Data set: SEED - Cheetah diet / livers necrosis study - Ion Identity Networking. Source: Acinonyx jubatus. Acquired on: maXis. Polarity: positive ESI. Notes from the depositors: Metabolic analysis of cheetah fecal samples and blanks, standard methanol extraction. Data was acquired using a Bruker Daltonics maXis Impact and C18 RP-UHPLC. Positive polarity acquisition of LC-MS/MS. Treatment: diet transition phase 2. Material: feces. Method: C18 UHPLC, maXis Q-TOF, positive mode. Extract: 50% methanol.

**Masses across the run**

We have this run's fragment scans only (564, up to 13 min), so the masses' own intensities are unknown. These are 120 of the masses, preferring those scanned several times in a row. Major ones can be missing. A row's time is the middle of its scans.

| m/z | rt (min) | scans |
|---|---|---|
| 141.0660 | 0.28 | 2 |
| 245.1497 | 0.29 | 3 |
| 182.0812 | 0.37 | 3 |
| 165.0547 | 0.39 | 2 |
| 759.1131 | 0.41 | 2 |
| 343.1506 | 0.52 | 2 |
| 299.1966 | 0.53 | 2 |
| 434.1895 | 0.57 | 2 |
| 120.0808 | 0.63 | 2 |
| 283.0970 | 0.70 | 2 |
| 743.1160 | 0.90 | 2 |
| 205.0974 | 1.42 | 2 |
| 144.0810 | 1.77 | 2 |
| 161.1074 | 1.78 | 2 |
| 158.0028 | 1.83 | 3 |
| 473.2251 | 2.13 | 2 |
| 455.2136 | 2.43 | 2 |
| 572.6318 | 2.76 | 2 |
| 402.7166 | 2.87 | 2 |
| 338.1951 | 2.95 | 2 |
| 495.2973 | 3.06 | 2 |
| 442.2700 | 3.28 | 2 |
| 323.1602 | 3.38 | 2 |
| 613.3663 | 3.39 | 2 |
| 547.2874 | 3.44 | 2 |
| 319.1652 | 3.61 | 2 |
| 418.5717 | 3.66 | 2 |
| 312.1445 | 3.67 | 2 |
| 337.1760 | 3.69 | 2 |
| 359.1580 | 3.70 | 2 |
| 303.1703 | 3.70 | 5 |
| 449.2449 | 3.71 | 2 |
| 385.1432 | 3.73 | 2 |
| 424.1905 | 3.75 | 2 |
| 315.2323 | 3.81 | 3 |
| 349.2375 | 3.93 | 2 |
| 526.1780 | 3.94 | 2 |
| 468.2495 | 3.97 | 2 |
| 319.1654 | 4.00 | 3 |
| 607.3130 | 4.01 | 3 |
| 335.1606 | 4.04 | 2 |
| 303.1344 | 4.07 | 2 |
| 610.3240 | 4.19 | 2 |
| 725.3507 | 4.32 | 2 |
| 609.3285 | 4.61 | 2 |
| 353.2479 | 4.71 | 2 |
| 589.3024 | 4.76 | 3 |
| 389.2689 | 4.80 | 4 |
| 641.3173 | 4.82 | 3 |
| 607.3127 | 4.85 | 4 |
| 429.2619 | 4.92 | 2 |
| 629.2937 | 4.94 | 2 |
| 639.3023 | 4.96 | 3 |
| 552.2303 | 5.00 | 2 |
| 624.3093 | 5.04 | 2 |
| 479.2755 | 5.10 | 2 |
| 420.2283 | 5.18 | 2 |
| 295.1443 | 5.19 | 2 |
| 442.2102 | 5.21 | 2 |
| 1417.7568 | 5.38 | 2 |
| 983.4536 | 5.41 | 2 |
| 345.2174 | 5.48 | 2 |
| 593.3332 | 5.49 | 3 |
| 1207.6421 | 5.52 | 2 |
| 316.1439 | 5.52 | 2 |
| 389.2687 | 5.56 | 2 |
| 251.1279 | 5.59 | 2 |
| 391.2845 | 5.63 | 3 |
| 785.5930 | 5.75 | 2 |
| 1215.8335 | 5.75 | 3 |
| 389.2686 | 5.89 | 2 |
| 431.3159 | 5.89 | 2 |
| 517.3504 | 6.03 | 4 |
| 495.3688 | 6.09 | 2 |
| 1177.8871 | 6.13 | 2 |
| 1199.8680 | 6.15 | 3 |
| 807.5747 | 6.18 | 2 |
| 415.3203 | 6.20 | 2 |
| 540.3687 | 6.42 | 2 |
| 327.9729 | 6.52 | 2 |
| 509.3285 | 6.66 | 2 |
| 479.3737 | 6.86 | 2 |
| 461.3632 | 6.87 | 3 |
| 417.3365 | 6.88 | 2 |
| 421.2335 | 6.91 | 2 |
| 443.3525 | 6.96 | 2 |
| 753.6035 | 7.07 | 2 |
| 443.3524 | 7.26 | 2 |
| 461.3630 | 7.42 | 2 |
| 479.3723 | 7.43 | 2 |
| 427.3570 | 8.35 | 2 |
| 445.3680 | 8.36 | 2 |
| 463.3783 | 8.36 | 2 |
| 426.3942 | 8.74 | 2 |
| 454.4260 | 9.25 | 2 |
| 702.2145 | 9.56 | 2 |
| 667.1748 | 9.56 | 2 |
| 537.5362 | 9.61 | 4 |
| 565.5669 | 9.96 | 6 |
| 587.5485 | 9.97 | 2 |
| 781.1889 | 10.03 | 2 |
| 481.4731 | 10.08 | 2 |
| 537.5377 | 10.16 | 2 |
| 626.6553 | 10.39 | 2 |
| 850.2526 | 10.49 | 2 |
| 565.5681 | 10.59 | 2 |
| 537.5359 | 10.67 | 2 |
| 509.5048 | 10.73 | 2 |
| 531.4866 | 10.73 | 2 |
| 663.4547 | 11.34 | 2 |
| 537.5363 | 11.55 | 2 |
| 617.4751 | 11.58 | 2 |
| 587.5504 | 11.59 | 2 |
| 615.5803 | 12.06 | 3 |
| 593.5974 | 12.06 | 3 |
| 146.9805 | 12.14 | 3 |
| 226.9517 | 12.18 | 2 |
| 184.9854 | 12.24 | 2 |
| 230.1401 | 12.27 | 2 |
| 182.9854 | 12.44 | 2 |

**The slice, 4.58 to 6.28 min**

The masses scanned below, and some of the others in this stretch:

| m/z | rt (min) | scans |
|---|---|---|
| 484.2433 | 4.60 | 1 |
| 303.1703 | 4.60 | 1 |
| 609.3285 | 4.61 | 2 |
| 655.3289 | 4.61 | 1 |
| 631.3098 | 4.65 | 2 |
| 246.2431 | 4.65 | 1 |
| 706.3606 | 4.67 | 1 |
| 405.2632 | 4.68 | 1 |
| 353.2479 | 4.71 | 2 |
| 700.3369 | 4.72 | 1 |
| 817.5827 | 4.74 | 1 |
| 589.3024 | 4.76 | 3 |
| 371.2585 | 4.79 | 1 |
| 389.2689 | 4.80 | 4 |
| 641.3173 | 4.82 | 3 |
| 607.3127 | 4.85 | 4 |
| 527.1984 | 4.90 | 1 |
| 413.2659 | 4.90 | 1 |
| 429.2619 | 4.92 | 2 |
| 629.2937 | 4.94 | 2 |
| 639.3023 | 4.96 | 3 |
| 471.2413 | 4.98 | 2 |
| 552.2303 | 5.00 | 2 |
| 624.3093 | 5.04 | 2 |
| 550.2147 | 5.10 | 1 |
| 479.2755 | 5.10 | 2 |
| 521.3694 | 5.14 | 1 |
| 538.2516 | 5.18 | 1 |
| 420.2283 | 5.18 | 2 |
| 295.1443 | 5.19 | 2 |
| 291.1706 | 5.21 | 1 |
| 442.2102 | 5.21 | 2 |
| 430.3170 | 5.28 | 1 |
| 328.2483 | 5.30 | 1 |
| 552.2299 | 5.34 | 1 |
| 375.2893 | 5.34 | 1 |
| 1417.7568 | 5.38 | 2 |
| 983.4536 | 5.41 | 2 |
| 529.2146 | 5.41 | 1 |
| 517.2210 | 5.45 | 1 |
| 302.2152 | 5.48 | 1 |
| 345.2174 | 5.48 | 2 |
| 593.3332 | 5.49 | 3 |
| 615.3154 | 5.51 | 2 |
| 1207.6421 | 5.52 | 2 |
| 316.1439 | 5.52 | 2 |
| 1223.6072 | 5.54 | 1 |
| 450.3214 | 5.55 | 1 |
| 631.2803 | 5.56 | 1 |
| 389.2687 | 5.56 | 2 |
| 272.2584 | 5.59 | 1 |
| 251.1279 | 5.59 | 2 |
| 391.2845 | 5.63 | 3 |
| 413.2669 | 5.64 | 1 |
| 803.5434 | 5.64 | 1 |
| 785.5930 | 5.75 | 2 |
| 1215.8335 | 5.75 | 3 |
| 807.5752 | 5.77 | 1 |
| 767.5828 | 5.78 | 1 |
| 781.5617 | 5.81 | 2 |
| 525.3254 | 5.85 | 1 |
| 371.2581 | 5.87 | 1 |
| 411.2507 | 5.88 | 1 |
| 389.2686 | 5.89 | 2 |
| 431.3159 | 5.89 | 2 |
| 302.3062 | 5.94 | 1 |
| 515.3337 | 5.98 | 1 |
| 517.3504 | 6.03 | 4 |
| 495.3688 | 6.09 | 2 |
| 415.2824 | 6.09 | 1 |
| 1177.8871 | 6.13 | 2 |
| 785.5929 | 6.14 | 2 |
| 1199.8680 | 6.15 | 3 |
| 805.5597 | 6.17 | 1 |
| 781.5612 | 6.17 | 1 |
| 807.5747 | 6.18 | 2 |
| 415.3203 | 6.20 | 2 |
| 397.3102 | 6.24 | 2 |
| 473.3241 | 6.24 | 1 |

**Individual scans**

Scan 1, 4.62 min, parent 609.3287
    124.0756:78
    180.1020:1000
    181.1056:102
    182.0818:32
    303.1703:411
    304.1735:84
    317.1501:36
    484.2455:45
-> Likely formula C33H44N4O7 ([M+H]+, ion C33H45N4O7+). Estimated probability 0.87. Likely class: Tetrapyrroles and derivatives.
Peak formulas, by exact mass:
484.2455 C26H34N3O6+
303.1703 C17H23N2O3+
180.1020 C10H14NO2+
124.0756 C7H10NO+

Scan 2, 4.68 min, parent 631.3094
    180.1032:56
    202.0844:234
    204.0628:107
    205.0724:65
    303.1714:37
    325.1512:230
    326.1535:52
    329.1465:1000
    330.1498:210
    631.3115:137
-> Appears at about the same time as scan 1, and the two masses fit one molecule, C33H44N4O7, as [M+H]+ there and [M+Na]+ here. The ion is then C33H44N4NaO7+.
Peak formulas, by exact mass:
631.3115 precursor
325.1512 C14H21N4O5+
205.0724 C9H9N4O2+
204.0628 C9H11NNaO3+
202.0844 C10H13NNaO2+
Structure candidates for C33H44N4O7 [M+Na]+, most likely first:
CCC1=C(C)C(Cc2[nH]c(Cc3[nH]c(CC4NC(=O)C(C)=C4CCO)c(C)c3CCC(=O)O)c(CCC(=O)O)c2C)NC1=O: 25%
other: 75%

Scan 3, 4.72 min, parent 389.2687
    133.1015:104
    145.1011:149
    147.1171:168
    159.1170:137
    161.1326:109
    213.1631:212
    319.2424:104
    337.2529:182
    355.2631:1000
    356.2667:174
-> The ion is C24H37O4+.

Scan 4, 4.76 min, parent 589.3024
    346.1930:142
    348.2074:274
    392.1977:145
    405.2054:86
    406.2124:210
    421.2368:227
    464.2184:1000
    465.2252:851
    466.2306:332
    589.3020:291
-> Likely formula C33H40N4O6 ([M+H]+, ion C33H41N4O6+). Estimated probability 0.87.
Peak formulas, by exact mass:
589.3020 precursor
465.2252 C26H31N3O5+•
464.2184 C26H30N3O5+
421.2368 C27H33O4+
406.2124 C24H28N3O3+
405.2054 C26H29O4+
392.1977 C23H26N3O3+
348.2074 C22H26N3O+
346.1930 C24H26O2+•
Structure candidates for C33H40N4O6 [M+H]+, most likely first:
CC=C1C(=CC2=NC(=Cc3[nH]c(CC4NC(=O)C(CC)=C4C)c(C)c3CCC(=O)O)C(CCC(=O)O)=C2C)NC(=O)C1C (in silico): 13%
other: 87%

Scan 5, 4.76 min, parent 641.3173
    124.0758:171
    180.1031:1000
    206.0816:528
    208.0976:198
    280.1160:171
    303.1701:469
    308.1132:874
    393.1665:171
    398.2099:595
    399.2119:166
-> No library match. No formula scored well. Low-mass fragments fit 124.0758 C7H10NO+.

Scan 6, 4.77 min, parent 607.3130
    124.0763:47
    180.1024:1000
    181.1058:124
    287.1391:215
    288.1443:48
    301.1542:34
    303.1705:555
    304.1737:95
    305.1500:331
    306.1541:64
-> Ion formula probably C33H43N4O7+. Estimated probability 0.82.
Peak formulas, by exact mass:
305.1500 C16H21N2O4+
303.1705 C17H23N2O3+
287.1391 C16H19N2O3+
180.1024 C10H14NO2+
124.0763 C7H10NO+

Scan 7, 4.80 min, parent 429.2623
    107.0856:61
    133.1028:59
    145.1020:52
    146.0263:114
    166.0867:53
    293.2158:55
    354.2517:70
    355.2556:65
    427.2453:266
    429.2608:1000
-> Ion formula probably C24H38NaO5+. A better scan would help confirm this.

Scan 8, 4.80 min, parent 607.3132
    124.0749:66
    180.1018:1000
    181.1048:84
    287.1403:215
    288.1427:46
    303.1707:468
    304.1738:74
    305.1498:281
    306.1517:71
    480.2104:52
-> Likely formula C33H42N4O7 ([M+H]+, ion C33H43N4O7+). Estimated probability 0.71.
Peak formulas, by exact mass:
305.1498 C16H21N2O4+
303.1707 C17H23N2O3+
180.1018 C10H14NO2+
124.0749 C7H10NO+

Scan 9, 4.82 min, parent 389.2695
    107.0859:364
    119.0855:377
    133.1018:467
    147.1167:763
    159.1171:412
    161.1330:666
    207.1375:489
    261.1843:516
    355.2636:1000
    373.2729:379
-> The ion is C24H37O4+. Estimated probability 1.00. Likely class: Steroids and steroid derivatives.
Peak formulas, by exact mass:
261.1843 C17H25O2+
207.1375 C13H19O2+
161.1330 C12H17+
159.1171 C12H15+
147.1167 C11H15+
133.1018 C10H13+
119.0855 C9H11+
107.0859 C8H11+

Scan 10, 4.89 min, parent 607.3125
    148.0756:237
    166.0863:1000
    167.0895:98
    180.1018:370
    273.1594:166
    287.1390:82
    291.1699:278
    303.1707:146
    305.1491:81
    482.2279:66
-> Likely formula C33H42N4O7 ([M+H]+, ion C33H43N4O7+). Estimated probability 0.72. Likely class: Tetrapyrroles and derivatives.
Peak formulas, by exact mass:
482.2279 C26H32N3O6+
305.1491 C16H21N2O4+
303.1707 C17H23N2O3+
291.1699 C16H23N2O3+
287.1390 C16H19N2O3+
273.1594 C16H21N2O2+
180.1018 C10H14NO2+
166.0863 C9H12NO2+
148.0756 C9H10NO+

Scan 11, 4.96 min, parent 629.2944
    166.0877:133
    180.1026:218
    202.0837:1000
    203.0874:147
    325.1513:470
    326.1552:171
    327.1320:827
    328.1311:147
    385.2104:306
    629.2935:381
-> Ion formula probably C33H42N4NaO7+. This ion alone may not settle the call. Estimated probability 0.81.
Peak formulas, by exact mass:
629.2935 precursor
385.2104 C20H30N2NaO4+
328.1311 C20H19NNaO2+
327.1320 C16H20N2NaO4+
325.1513 C14H21N4O5+
202.0837 C10H13NNaO2+
180.1026 C10H14NO2+

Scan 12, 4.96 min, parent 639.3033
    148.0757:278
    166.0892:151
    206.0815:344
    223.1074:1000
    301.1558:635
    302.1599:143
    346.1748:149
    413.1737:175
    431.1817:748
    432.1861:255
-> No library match. Ranked ion formulas (unconfirmed): C33H43N4O9+, score 0.11.

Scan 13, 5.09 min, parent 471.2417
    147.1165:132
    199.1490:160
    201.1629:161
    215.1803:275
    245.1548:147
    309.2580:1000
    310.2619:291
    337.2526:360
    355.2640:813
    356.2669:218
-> Likely formula C24H38O7S ([M+H]+, ion C24H39O7S+).

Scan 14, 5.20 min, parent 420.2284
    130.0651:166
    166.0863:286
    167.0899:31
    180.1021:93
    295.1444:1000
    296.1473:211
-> Ion formula probably C25H30N3O3+. Estimated probability 0.61.
Peak formulas, by exact mass:
295.1444 C18H19N2O2+
180.1021 C10H14NO2+
166.0863 C9H12NO2+
130.0651 C9H8N+

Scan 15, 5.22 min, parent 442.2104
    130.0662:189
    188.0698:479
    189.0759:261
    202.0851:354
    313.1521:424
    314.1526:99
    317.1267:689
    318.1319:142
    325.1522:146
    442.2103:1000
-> Likely formula C25H29N3O3 ([M+Na]+, ion C25H29N3NaO3+). Estimated probability 0.77.
Peak formulas, by exact mass:
442.2103 precursor
325.1522 C17H22N2NaO3+
317.1267 C18H18N2NaO2+
313.1521 C16H22N2NaO3+
189.0759 C9H12NNaO2+•
188.0698 C11H10NO2+
130.0662 C9H8N+

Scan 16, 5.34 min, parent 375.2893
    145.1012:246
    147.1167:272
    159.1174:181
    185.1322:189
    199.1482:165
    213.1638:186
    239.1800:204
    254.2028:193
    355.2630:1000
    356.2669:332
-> The ion is C24H39O3+. Estimated probability 0.99.
Peak formulas, by exact mass:
254.2028 C19H26+•
213.1638 C16H21+
199.1482 C15H19+
185.1322 C14H17+
159.1174 C12H15+
147.1167 C11H15+
145.1012 C11H13+

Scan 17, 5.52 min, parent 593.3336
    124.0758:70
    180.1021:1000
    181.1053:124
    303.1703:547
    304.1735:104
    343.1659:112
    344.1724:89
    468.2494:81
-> [M+H]+ of C33H44N4O6; best candidate, uncertain: Urobilinogen, CCC1=C(C)C(Cc2[nH]c(Cc3[nH]c(CC4NC(=O)C(C)=C4CC)c(C)c3CCC(=O)O)c(CCC(=O)O)c2C)NC1=O. Estimated probability 0.65.
Peak formulas, by exact mass:
468.2494 C26H34N3O5+
343.1659 C19H23N2O4+
303.1703 C17H23N2O3+
180.1021 C10H14NO2+
124.0758 C7H10NO+
Structure candidates for C33H44N4O6 [M+H]+, most likely first:
Urobilinogen, CCC1=C(C)C(Cc2[nH]c(Cc3[nH]c(CC4NC(=O)C(C)=C4CC)c(C)c3CCC(=O)O)c(CCC(=O)O)c2C)NC1=O: 65%
CCC1=C(C)C(Cc2[nH]c(Cc3[nH]c(CC4NC(=O)C(CC)=C4C)c(C)c3CCC(=O)O)c(CCC(=O)O)c2C)NC1=O: 6%
other: 29%

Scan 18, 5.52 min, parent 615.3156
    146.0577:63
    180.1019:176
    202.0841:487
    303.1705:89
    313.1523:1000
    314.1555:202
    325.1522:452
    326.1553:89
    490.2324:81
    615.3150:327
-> Comes out with scan 17, and together they fit one molecule, C33H44N4O6, as [M+H]+ there and [M+Na]+ here. [M+Na]+ of C33H44N4O6; best candidate, uncertain: Urobilinogen, CCC1=C(C)C(Cc2[nH]c(Cc3[nH]c(CC4NC(=O)C(C)=C4CC)c(C)c3CCC(=O)O)c(CCC(=O)O)c2C)NC1=O. Estimated probability 0.55. Likely class: Tetrapyrroles and derivatives.
Peak formulas, by exact mass:
615.3150 precursor
325.1522 C17H22N2NaO3+
313.1523 C16H22N2NaO3+
303.1705 C17H23N2O3+
202.0841 C10H13NNaO2+
180.1019 C10H14NO2+
146.0577 C7H9NNaO+
Structure candidates for C33H44N4O6 [M+Na]+, most likely first:
Urobilinogen, CCC1=C(C)C(Cc2[nH]c(Cc3[nH]c(CC4NC(=O)C(C)=C4CC)c(C)c3CCC(=O)O)c(CCC(=O)O)c2C)NC1=O: 55%
CCC1=C(C)C(Cc2[nH]c(Cc3[nH]c(CC4NC(=O)C(CC)=C4C)c(C)c3CCC(=O)O)c(CCC(=O)O)c2C)NC1=O: 16%
other: 29%

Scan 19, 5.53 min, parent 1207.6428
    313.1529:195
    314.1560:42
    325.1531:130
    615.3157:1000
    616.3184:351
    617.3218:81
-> Appears at about the same time as scan 17, and together they fit one molecule, C33H44N4O6, as [M+H]+ there and [2M+Na]+ here. So this ion is probably C66H88N8NaO12+.

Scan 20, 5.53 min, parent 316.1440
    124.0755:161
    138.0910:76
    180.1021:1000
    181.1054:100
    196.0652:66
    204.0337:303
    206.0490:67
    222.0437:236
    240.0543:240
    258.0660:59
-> Probably not a sample metabolite as such: calcium adduct ion, CaC13H26NO5+. Estimated probability 0.51.

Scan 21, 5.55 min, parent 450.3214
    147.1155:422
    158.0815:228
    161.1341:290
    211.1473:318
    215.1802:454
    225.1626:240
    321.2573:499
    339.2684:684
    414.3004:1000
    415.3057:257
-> Likely Glycoursodeoxycholic acid, CC(CCC(=O)NCC(=O)O)C1CCC2C3C(O)CC4CC(O)CCC4(C)C3CCC12C (C26H43NO5, [M+H]+). Estimated probability 0.80. Likely class: Steroids and steroid derivatives.
Peak formulas, by exact mass:
414.3004 C26H40NO3+ (2 H2O lost)
339.2684 C24H35O+
321.2573 C24H33+
215.1802 C16H23+
211.1473 C16H19+
158.0815 C7H12NO3+ from *C(C)CCC(=O)NCC(=O)O
Structure candidates for C26H43NO5 [M+H]+, most likely first:
Glycoursodeoxycholic acid, CC(CCC(=O)NCC(=O)O)C1CCC2C3C(O)CC4CC(O)CCC4(C)C3CCC12C: 80%
glycodeoxycholic acid, CC(CCC(=O)NCC(=O)O)C1CCC2C3CCC4CC(O)CCC4(C)C3CC(O)C12C: 3%
other: 17%

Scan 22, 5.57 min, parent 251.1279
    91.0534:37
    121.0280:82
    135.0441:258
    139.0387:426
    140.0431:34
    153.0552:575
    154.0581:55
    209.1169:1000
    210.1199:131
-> Likely formula C14H18O4 ([M+H]+, ion C14H19O4+). Estimated probability 0.79.
Peak formulas, by exact mass:
209.1169 C12H17O3+ (C2H2O lost)
153.0552 C8H9O3+ (C6H10O lost)
139.0387 C7H7O3+
135.0441 C8H7O2+
121.0280 C7H5O2+

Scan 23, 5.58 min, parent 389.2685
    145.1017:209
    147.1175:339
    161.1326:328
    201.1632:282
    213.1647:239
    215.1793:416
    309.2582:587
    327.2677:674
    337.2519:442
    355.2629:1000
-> The ion is C24H37O4+. Estimated probability 0.96. Likely class: Steroids and steroid derivatives.
Peak formulas, by exact mass:
327.2677 C23H35O+ (CH2O3 lost)
309.2582 C23H33+ (CH4O4 lost)
215.1793 C16H23+
213.1647 C16H21+
201.1632 C15H21+
161.1326 C12H17+
147.1175 C11H15+
145.1017 C11H13+
Structure candidates, most likely first:
3,12-Diketocholanic acid, CC(CCC(=O)O)C1CCC2C3CCC4CC(=O)CCC4(C)C3CC(=O)C12C as [M+H]+: 6%
3-alpha-7-beta-12-keto, CC(CCC(=O)O)C1CCC2C3C(O)CC4CC(O)CCC4(C)C3CC(=O)C12C as [M+H-H2O]+: 5%
other: 89%

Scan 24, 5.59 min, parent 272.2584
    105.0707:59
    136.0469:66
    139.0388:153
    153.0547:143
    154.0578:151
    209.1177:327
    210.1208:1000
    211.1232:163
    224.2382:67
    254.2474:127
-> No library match. No formula scored well. Losses from the precursor: H2O to 254.2474.

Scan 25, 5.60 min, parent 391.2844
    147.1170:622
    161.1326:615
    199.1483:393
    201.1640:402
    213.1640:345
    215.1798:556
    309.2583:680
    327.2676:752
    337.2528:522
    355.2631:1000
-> [M+H]+ of 12-Ketolithocholic acid (C24H38O4); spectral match. CC(CCC(=O)O)C1CCC2C3CCC4CC(O)CCC4(C)C3CC(=O)C12C. (Steroids and steroid derivatives).
Peak formulas, by exact mass:
355.2631 C24H35O2+ (2 H2O lost)
337.2528 C24H33O+ (3 H2O lost)
327.2676 C23H35O+ (CH2O2 + H2O lost)
309.2583 C23H33+
215.1798 C16H23+
213.1640 C16H21+
201.1640 C15H21+
199.1483 C15H19+
161.1326 C12H17+
147.1170 C11H15+

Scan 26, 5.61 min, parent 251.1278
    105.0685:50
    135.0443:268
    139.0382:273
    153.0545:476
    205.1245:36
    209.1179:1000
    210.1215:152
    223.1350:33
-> Likely formula C14H18O4 ([M+H]+, ion C14H19O4+). Estimated probability 0.79.
Peak formulas, by exact mass:
209.1179 C12H17O3+ (C2H2O lost)
153.0545 C8H9O3+ (C6H10O lost)
139.0382 C7H7O3+
135.0443 C8H7O2+

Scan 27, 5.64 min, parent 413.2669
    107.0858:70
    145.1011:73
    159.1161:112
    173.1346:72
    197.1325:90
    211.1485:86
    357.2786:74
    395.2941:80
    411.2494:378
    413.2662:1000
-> Comes out with scan 25, and the two masses fit one molecule, C24H38O4, as [M+H]+ there and [M+Na]+ here. That would make the ion C24H38NaO4+.
Peak formulas, by exact mass:
413.2662 precursor
211.1485 C16H19+
197.1325 C15H17+
159.1161 C12H15+
145.1011 C11H13+
107.0858 C8H11+
Structure candidates for C24H38O4 [M+Na]+, most likely first:
Apocholic acid, CC(CCC(=O)O)C1CCC2=C3CCC4CC(O)CCC4(C)C3CC(O)C21C: 27%
other: 73%

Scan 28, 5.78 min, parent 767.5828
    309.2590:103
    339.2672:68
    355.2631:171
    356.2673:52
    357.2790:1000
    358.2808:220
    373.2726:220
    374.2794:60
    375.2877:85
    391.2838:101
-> [M+H]+ of C48H78O7; a weak lead is CC(CCC(=O)OC1CCC2(C)C(C1)CC(O)C1C2CCC2(C)C(C(C)CCC(=O)O)CCC12)C1CCC2C3C(O)CC4CC(O)CCC4(C)C3CCC12C or something close to it. Estimated probability 0.52. Likely class: Steroids and steroid derivatives.
Peak formulas, by exact mass:
391.2838 C24H39O4+
357.2790 C24H37O2+
355.2631 C24H35O2+
309.2590 C23H33+
Structure candidates for C48H78O7 [M+H]+, most likely first:
CC(CCC(=O)OC1CCC2(C)C(CCC3C2CC(O)C2(C)C(C(C)CCC(=O)O)CCC32)C1)C1CCC2C3CCC4CC(O)CCC4(C)C3CC(O)C12C: 10%
CC(CCC(=O)OC1CCC2(C)C(C1)CC(O)C1C2CCC2(C)C(C(C)CCC(=O)O)CCC12)C1CCC2C3C(O)CC4CC(O)CCC4(C)C3CCC12C: 10%
CC(CCC(=O)O)C1CCC2C3C(O)CC4CC(OC(=O)CCC(C)C5CCC6C7CCC8CC(O)CCC8(C)C7CC(O)C56C)CCC4(C)C3CCC12C: 4%
CC(CCC(=O)OC1CCC2(C)C(CCC3C2CC(O)C2(C)C(C(C)CCC(=O)O)CCC32)C1)C1CCC2C3C(O)CC4CC(O)CCC4(C)C3CCC12C: 3%
other: 73%

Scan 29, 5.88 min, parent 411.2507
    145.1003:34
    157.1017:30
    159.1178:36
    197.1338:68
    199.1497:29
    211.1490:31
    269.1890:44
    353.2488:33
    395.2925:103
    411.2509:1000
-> The ion is C24H36NaO4+. A better scan would help confirm this.

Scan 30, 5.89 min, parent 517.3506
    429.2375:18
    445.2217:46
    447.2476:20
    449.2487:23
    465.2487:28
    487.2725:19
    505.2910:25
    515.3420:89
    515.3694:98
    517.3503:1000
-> Ion formula probably C29H50NaO6+. A better scan would help confirm this.

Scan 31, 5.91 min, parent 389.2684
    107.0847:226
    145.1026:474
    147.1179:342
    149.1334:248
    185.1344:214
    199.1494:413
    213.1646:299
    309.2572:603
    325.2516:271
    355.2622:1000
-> The ion is C24H37O4+.

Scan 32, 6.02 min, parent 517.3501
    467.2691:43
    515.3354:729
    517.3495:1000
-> Ion formula probably C29H50NaO6+.

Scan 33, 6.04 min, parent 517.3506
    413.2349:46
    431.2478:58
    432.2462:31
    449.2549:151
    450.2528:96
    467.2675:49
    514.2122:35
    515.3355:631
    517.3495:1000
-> Ion formula probably C29H50NaO6+. A better scan would help confirm this.

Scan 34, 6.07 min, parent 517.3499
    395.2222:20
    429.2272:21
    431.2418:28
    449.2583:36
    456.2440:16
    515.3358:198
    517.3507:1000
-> Ion formula probably C29H50NaO6+. A better scan would help confirm this.

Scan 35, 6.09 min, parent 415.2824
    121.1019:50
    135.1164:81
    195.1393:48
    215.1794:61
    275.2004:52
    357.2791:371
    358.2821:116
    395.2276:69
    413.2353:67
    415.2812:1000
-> Likely Deoxycholic acid, CC(CCC(=O)O)C1CCC2C3CCC4CC(O)CCC4(C)C3CC(O)C12C or a close isomer (C24H40O4, [M+Na]+). Estimated probability 0.83. Likely class: Steroids and steroid derivatives. A better scan would help confirm this.
Peak formulas, by exact mass:
415.2812 precursor
357.2791 C24H37O2+
275.2004 C18H27O2+
215.1794 C16H23+
135.1164 C10H15+
121.1019 C9H13+
Structure candidates for C24H40O4 [M+Na]+, most likely first:
Deoxycholic acid, CC(CCC(=O)O)C1CCC2C3CCC4CC(O)CCC4(C)C3CC(O)C12C: 31%
CC(CCC(=O)O)C1CCC2C3CCC4CC(O)CCC4(C)C3C(O)CC12C: 8%
CC(CCC(=O)O)C1CC(O)C2C3CCC4CC(O)CCC4(C)C3CCC12C: 4%
Avideoxycholic acid, CC(CCC(=O)O)C1C(O)CC2C3CCC4CC(O)CCC4(C)C3CCC21C: 3%
1beta,3alpha-Dihydroxy-5beta-cholan-24-oic Acid, CC(CCC(=O)O)C1CCC2C3CCC4CC(O)CC(O)C4(C)C3CCC12C: 3%
other: 51%

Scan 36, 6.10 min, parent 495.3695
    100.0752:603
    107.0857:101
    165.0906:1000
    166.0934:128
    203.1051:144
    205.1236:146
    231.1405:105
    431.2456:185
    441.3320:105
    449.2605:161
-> The ion is C29H51O6+. A better scan would help confirm this.

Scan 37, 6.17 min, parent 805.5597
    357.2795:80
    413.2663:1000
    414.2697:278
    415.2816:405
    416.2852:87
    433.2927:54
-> [M+Na]+ of C48H78O8; a weak lead is CC(CCC(=O)O)C1CCC2C3C(O)CC4CC(OC(=O)CCC(C)C5CCC6C7C(O)CC8CC(O)CCC8(C)C7CC(O)C56C)CCC4(C)C3CCC12C or something close to it. This ion alone may not settle the call. Estimated probability 0.51.
Peak formulas, by exact mass:
433.2927 C24H42NaO5+
415.2816 C24H40NaO4+
413.2663 C24H38NaO4+
357.2795 C24H37O2+

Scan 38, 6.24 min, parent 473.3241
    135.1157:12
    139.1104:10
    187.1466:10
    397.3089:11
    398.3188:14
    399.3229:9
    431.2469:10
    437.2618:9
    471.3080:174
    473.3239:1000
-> The ion is C27H46NaO5+.

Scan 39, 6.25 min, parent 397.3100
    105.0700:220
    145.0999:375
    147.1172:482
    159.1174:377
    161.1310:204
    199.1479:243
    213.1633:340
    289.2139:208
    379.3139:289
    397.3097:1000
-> Likely formula C27H44O4 ([M+H-2H2O]+, ion C27H41O2+). Estimated probability 0.76. Likely class: Steroids and steroid derivatives.
Peak formulas, by exact mass:
397.3097 precursor
213.1633 C16H21+
199.1479 C15H19+
159.1174 C12H15+
147.1172 C11H15+
105.0700 C8H9+

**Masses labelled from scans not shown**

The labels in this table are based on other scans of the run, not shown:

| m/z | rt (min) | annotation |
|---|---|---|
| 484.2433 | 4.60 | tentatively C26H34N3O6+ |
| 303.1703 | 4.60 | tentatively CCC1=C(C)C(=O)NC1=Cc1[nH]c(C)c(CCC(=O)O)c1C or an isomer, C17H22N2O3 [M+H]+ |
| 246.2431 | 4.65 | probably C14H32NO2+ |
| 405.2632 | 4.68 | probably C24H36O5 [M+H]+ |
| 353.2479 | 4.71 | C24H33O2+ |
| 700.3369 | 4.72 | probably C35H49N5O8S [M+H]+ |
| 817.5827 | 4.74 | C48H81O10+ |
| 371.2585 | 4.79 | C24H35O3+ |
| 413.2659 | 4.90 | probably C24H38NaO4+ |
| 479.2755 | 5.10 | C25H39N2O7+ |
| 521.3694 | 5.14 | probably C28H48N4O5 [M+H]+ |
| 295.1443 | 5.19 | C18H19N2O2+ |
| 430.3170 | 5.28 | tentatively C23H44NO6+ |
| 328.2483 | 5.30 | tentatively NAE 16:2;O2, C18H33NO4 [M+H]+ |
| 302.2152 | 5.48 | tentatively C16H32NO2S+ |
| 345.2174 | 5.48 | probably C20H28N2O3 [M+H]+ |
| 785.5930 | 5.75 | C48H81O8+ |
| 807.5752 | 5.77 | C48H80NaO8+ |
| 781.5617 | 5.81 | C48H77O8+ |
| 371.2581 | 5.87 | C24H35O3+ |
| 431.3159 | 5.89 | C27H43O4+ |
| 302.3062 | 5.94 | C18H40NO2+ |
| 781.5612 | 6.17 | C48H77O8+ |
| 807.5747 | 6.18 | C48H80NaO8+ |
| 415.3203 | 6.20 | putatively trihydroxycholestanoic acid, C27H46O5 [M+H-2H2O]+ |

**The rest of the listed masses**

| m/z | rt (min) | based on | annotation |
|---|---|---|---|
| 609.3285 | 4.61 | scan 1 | probably C33H44N4O7 [M+H]+ |
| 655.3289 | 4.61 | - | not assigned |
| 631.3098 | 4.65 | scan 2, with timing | probably [M+Na]+ of the molecule that gives 609.3285 (C33H44N4O7) |
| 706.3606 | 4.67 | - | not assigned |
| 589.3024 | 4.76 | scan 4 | probably C33H40N4O6 [M+H]+ |
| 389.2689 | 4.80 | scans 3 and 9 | probably C24H37O4+ |
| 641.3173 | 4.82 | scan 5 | not assigned |
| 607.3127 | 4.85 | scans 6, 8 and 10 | probably C33H42N4O7 [M+H]+ |
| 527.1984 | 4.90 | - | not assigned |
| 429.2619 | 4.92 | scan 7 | tentatively C24H38NaO5+ |
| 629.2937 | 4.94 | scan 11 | tentatively C33H42N4NaO7+ |
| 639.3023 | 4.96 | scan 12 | not assigned |
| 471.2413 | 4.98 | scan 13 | probably C24H38O7S [M+H]+ |
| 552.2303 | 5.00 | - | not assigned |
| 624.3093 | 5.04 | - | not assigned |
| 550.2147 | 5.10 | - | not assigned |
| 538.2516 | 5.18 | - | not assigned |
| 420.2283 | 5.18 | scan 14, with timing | probably [M+H]+ of the molecule that gives 442.2102 (C25H29N3O3) |
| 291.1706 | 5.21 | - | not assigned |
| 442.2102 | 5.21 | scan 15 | probably C25H29N3O3 [M+Na]+ |
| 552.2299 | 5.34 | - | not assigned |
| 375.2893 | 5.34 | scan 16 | C24H39O3+ |
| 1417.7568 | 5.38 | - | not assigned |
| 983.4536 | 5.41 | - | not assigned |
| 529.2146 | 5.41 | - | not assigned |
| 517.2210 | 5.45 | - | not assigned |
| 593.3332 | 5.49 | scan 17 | tentatively Urobilinogen, C33H44N4O6 [M+H]+ |
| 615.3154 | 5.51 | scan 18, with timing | probably [M+Na]+ of the molecule that gives 593.3332 (tentatively Urobilinogen) |
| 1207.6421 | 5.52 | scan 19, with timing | probably [2M+Na]+ of the molecule that gives 593.3332 (tentatively Urobilinogen) |
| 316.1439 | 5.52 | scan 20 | probably a calcium adduct ion |
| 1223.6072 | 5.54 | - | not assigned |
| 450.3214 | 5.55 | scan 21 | likely Glycoursodeoxycholic acid, C26H43NO5 [M+H]+ |
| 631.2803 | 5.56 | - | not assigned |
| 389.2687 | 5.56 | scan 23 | C24H37O4+ |
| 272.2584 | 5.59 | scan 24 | not assigned |
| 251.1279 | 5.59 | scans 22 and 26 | probably C14H18O4 [M+H]+ |
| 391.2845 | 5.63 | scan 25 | putatively 12-Ketolithocholic acid, C24H38O4 [M+H]+ |
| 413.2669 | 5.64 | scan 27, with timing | probably [M+Na]+ of the molecule that gives 391.2845 (putatively 12-Ketolithocholic acid) |
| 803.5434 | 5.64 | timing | probably [2M+Na]+ of the molecule that gives 391.2845 (putatively 12-Ketolithocholic acid) |
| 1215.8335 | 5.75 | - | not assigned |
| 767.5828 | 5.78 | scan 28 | tentatively CC(CCC(=O)OC1CCC2(C)C(C1)CC(O)C1C2CCC2(C)C(C(C)CCC(=O)O)CCC12)C1CCC2C3C(O)CC4CC(O)CCC4(C)C3CCC12C or an isomer, C48H78O7 [M+H]+ |
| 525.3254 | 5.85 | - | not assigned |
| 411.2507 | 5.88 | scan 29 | probably C24H36NaO4+ |
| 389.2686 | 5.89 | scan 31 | probably C24H37O4+ |
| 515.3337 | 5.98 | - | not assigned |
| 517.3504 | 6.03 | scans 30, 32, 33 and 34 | tentatively C29H50NaO6+ |
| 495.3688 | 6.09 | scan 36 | probably C29H51O6+ |
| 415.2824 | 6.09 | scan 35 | likely Deoxycholic acid or an isomer, C24H40O4 [M+Na]+ |
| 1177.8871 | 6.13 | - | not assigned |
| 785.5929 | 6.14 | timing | probably [2M+H]+ of the molecule that gives 415.2824 (likely Deoxycholic acid or an isomer) |
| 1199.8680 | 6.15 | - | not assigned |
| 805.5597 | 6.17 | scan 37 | tentatively CC(CCC(=O)O)C1CCC2C3C(O)CC4CC(OC(=O)CCC(C)C5CCC6C7C(O)CC8CC(O)CCC8(C)C7CC(O)C56C)CCC4(C)C3CCC12C or an isomer, C48H78O8 [M+Na]+ |
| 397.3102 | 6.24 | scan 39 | probably C27H44O4 [M+H-2H2O]+ |
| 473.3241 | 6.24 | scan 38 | probably C27H46NaO5+ |

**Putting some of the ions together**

- At 4.61 min, 2 masses probably come from one molecule, C33H44N4O7: 609.3285 [M+H]+ and 631.3098 [M+Na]+.
- At 5.21 min, 2 masses probably come from one molecule, C25H29N3O3: 442.2102 [M+Na]+ and 420.2283 [M+H]+.
- At 5.49 min, 3 masses probably come from one molecule, tentatively Urobilinogen (C33H44N4O6): 593.3332 [M+H]+, 615.3154 [M+Na]+ and 1207.6421 [2M+Na]+.
- At 5.63 min, 3 masses probably come from one molecule, putatively 12-Ketolithocholic acid (C24H38O4): 391.2845 [M+H]+, 413.2669 [M+Na]+ and 803.5434 [2M+Na]+.
- At 6.09 min, 2 masses probably come from one molecule, likely Deoxycholic acid or an isomer (C24H40O4): 415.2824 [M+Na]+ and 785.5929 [2M+H]+.